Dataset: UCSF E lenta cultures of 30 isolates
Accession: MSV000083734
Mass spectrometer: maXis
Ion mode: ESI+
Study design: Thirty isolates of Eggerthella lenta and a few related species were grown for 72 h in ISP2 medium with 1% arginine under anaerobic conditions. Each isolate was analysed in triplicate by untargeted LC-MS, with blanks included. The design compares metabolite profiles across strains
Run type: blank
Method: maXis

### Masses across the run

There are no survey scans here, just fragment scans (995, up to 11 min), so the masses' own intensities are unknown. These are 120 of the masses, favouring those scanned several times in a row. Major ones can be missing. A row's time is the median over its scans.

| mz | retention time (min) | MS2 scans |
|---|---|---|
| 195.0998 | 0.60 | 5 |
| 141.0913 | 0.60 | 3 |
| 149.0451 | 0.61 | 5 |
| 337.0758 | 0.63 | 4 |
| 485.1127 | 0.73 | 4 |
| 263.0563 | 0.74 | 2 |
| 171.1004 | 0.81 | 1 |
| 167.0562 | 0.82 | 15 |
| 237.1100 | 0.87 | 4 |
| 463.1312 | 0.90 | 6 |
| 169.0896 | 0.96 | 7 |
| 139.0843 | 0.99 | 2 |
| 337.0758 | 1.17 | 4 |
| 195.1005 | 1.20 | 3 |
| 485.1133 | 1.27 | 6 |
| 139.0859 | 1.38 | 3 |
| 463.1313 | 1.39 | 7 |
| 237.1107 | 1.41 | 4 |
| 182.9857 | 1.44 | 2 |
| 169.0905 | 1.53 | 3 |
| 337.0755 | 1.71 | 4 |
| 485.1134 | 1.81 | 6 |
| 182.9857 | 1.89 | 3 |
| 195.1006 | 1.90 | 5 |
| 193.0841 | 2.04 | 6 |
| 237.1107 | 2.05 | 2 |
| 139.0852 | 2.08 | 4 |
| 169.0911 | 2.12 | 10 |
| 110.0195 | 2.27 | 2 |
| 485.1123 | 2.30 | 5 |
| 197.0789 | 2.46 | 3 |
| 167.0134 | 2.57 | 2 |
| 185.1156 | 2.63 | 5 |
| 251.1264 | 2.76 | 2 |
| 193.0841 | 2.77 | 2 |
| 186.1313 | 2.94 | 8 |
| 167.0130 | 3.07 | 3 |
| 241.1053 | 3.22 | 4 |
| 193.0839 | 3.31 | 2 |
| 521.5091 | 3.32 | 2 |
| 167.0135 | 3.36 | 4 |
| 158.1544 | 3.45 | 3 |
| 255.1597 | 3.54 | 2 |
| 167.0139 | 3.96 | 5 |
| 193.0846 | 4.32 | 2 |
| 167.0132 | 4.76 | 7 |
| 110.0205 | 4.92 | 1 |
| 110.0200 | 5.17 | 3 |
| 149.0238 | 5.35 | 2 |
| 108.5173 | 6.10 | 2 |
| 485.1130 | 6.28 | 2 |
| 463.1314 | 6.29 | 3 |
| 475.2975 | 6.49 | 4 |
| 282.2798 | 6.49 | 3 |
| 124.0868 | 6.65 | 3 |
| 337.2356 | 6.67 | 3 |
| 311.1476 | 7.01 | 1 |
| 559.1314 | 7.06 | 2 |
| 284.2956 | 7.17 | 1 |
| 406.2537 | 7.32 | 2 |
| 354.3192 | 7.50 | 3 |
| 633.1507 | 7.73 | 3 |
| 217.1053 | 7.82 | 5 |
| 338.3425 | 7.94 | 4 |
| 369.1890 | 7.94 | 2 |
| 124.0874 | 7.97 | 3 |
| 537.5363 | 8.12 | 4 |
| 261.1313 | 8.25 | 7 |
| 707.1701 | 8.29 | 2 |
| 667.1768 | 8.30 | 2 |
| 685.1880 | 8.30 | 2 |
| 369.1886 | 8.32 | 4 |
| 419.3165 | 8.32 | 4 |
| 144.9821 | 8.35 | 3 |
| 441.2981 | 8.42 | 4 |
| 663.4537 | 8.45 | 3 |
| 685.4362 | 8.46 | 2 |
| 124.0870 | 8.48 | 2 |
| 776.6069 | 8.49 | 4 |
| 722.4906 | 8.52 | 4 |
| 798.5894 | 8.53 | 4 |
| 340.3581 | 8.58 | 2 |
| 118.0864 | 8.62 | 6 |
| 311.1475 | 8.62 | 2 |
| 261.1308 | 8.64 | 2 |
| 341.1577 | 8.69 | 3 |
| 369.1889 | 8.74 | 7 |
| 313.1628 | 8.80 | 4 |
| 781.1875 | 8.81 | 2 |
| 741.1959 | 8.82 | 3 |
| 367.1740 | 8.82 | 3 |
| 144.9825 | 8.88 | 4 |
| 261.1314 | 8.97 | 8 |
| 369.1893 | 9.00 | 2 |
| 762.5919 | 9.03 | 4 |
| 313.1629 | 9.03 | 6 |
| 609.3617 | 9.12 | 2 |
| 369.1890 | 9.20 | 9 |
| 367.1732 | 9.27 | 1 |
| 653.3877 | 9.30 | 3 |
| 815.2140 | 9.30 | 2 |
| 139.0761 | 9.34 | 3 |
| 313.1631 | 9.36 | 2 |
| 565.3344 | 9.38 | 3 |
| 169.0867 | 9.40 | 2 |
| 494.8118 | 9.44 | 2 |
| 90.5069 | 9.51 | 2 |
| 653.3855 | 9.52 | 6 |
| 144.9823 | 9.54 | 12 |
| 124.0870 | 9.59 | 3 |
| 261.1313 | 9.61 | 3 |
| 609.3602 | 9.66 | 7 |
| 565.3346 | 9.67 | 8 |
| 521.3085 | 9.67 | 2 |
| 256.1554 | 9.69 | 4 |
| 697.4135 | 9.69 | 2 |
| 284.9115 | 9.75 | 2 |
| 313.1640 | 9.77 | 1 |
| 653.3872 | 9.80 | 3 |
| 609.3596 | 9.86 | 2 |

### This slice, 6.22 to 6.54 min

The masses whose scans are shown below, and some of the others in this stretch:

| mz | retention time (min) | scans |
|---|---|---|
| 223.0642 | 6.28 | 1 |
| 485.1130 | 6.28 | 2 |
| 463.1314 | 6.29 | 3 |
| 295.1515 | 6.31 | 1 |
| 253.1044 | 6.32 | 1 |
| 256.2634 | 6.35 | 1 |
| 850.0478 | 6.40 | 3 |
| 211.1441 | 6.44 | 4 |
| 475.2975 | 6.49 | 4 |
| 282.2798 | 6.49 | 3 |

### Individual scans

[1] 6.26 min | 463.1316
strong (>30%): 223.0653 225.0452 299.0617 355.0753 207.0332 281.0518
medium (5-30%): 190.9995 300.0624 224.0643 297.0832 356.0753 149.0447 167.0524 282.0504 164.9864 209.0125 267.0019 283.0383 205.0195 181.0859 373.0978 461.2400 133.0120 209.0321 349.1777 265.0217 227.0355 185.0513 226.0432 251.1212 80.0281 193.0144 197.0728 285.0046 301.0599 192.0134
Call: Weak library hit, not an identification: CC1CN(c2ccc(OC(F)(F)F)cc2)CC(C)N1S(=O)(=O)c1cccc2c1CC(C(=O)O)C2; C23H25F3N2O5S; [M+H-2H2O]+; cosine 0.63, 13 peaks.

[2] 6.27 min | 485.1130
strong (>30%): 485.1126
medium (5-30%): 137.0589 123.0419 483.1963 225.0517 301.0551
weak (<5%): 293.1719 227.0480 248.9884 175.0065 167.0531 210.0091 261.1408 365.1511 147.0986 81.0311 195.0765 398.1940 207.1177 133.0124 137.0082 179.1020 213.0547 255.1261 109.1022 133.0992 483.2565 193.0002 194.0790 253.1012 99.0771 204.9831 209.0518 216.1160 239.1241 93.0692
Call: Best ion formula, uncertain: C23H21F3N2NaO3S+. This ion alone may not settle the call.

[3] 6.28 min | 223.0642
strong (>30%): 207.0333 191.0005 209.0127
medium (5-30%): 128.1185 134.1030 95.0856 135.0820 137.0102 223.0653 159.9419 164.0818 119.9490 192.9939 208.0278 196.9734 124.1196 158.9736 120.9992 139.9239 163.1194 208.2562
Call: Best ion formula, uncertain: C9H19S3+. A better scan would help confirm this. Some main peaks are unassigned, so the spectrum may be mixed.

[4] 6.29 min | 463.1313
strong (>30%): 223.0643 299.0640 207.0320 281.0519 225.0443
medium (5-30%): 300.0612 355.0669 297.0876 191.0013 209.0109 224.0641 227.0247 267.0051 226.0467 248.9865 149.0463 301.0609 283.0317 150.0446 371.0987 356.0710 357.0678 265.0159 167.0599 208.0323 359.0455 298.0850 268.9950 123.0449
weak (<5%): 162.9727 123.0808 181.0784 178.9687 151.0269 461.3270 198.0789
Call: Small ions: 123.0449 C7H7O2+. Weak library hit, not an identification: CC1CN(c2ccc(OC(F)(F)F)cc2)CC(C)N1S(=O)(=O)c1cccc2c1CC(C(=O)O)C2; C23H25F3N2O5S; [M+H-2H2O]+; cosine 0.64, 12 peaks.

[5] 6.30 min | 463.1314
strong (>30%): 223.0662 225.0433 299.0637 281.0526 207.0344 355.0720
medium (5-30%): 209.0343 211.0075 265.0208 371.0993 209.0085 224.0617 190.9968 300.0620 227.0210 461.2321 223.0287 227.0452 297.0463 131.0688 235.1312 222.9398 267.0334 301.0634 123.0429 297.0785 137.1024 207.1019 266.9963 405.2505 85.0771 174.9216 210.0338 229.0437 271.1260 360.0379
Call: Small ions: 85.0771 C4H9N2+. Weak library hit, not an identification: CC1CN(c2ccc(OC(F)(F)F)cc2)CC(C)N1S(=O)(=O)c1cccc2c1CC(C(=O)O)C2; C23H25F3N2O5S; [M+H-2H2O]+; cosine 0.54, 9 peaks.

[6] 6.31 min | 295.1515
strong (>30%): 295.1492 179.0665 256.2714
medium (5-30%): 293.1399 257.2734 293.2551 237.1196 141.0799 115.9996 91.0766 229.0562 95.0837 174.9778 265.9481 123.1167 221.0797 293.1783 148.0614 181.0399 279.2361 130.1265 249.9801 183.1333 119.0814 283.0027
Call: Small ions: 123.1167 C9H15+, 119.0814 C4H11N2O2+.

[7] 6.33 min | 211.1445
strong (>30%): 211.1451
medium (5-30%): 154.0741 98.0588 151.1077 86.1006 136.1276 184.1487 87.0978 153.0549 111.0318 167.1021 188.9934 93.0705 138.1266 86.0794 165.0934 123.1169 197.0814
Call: Ion C11H19N2O2+, likely [M+H]+ of C11H18N2O2; structure open.

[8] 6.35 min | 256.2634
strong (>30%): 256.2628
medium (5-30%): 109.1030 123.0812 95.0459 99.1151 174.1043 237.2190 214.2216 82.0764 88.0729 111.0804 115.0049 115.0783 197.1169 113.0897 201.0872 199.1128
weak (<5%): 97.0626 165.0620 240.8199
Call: Best ion formula, uncertain: C16H34NO+. A better scan would help confirm this.

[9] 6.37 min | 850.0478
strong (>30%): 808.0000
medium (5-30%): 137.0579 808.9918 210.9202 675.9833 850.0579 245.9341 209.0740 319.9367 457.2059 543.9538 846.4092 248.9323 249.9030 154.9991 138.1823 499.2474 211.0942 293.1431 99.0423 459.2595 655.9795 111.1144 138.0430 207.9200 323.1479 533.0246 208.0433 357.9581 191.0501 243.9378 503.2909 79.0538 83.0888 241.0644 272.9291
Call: Neutral losses: C3H6 to 808.0000. Small ions: 79.0538 C6H7+.

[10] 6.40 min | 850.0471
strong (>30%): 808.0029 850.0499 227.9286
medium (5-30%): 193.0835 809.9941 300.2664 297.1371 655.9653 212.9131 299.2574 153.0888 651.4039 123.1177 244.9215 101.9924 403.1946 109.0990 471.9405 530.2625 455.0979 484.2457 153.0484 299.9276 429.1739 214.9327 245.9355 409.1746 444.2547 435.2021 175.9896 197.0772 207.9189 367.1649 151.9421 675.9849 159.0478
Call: Neutral losses: C3H6 to 808.0029. Small ions: 123.1177 C9H15+.

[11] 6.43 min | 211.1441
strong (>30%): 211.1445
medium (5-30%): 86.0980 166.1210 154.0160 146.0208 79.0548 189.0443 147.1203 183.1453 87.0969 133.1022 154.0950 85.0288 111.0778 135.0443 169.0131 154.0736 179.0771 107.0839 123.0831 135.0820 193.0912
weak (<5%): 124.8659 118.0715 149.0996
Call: Best ion formula, uncertain: C11H19N2O2+.

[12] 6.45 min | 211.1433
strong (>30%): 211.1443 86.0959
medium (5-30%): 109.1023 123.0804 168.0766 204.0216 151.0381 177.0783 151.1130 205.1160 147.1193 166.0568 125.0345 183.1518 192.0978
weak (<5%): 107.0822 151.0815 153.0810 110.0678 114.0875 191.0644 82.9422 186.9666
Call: Ion C11H19N2O2+, likely [M+H]+ of C11H18N2O2; structure open. A better scan would help confirm this.
Chance of each structure for C11H18N2O2 [M+H]+:
Cyclo(proline-leucine), CC(C)CC1NC(=O)C2CCCN2C1=O: 27%
6-amino-N-(furan-2-ylmethyl)hexanamide, NCCCCCC(=O)NCc1ccco1: 10%
something else: 63%

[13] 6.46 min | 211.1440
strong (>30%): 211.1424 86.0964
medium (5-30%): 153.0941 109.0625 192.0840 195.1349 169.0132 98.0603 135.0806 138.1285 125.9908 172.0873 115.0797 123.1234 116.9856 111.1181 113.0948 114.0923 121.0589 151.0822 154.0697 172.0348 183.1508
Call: Small ions: 138.1285 C9H16N+, 114.0923 C6H12NO+, 86.0964 C5H12N+. Often a marker: 86.0964 (leucine or isoleucine immonium); isomers are possible.

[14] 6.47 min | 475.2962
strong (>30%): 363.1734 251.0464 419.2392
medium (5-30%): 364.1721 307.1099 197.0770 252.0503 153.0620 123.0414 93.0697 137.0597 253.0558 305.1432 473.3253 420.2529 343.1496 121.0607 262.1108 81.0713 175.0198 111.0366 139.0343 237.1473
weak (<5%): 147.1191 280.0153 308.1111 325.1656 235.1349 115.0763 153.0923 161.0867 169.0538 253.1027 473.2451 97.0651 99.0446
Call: [M+H]+ of C28H43O4P; best candidate, uncertain: bis(2,4-ditert-butylphenyl) hydrogen phosphate, CC(C)(C)c1ccc(OP(=O)(O)Oc2ccc(C(C)(C)C)cc2C(C)(C)C)c(C(C)(C)C)c1. A better scan would help confirm this.
Chance of each structure for C28H43O4P [M+H]+:
bis(2,4-ditert-butylphenyl) hydrogen phosphate, CC(C)(C)c1ccc(OP(=O)(O)Oc2ccc(C(C)(C)C)cc2C(C)(C)C)c(C(C)(C)C)c1: 53%
bis(3,5-ditert-butylphenyl) hydrogen phosphate, CC(C)(C)c1cc(OP(=O)(O)Oc2cc(C(C)(C)C)cc(C(C)(C)C)c2)cc(C(C)(C)C)c1: 3%
something else: 44%

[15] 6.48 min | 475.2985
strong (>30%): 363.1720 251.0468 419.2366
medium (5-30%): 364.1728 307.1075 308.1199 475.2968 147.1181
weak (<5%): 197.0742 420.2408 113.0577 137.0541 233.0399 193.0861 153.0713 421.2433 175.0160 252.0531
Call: Neutral losses: C4H8 to 419.2366. Ion C28H44O4P+, likely [M+H]+ of C28H43O4P; structure open. Class: Organic phosphoric acids and derivatives.

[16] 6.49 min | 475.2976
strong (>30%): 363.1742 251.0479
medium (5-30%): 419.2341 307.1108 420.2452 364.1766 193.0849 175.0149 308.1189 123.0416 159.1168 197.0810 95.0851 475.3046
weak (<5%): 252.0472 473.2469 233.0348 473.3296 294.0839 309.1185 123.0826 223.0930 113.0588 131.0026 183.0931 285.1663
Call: Neutral losses: C4H8 to 419.2341. Ion C28H44O4P+, likely [M+H]+ of C28H43O4P; structure open. Class: Organic phosphoric acids and derivatives.

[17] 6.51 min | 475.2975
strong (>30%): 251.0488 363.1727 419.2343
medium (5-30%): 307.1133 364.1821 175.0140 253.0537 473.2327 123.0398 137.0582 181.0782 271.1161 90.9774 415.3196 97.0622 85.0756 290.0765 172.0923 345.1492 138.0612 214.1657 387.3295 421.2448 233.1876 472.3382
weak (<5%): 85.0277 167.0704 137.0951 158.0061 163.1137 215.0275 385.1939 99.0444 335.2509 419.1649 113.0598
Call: Neutral losses: C4H8 to 419.2343. Ion C28H44O4P+, likely [M+H]+ of C28H43O4P; structure open.

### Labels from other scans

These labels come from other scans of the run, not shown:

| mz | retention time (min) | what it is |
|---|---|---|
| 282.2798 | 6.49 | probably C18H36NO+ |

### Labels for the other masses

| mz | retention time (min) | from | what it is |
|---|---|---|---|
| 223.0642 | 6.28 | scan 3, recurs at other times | tentatively C9H19S3+ (the spectrum may be mixed) (perhaps background, or a peak's tail) |
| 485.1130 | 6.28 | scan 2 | tentatively C23H21F3N2NaO3S+ |
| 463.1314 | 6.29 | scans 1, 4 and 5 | unassigned |
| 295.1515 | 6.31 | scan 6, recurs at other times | unassigned (perhaps background, or a peak's tail) |
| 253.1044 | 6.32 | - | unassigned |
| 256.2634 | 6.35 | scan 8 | tentatively C16H34NO+ |
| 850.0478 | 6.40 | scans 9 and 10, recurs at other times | unassigned (perhaps background, or a peak's tail) |
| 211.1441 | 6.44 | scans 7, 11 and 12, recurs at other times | probably C11H18N2O2 [M+H]+ (perhaps background, or a peak's tail) |
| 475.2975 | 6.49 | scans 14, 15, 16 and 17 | tentatively bis(2,4-ditert-butylphenyl) hydrogen phosphate, C28H43O4P [M+H]+, usually a lab contaminant |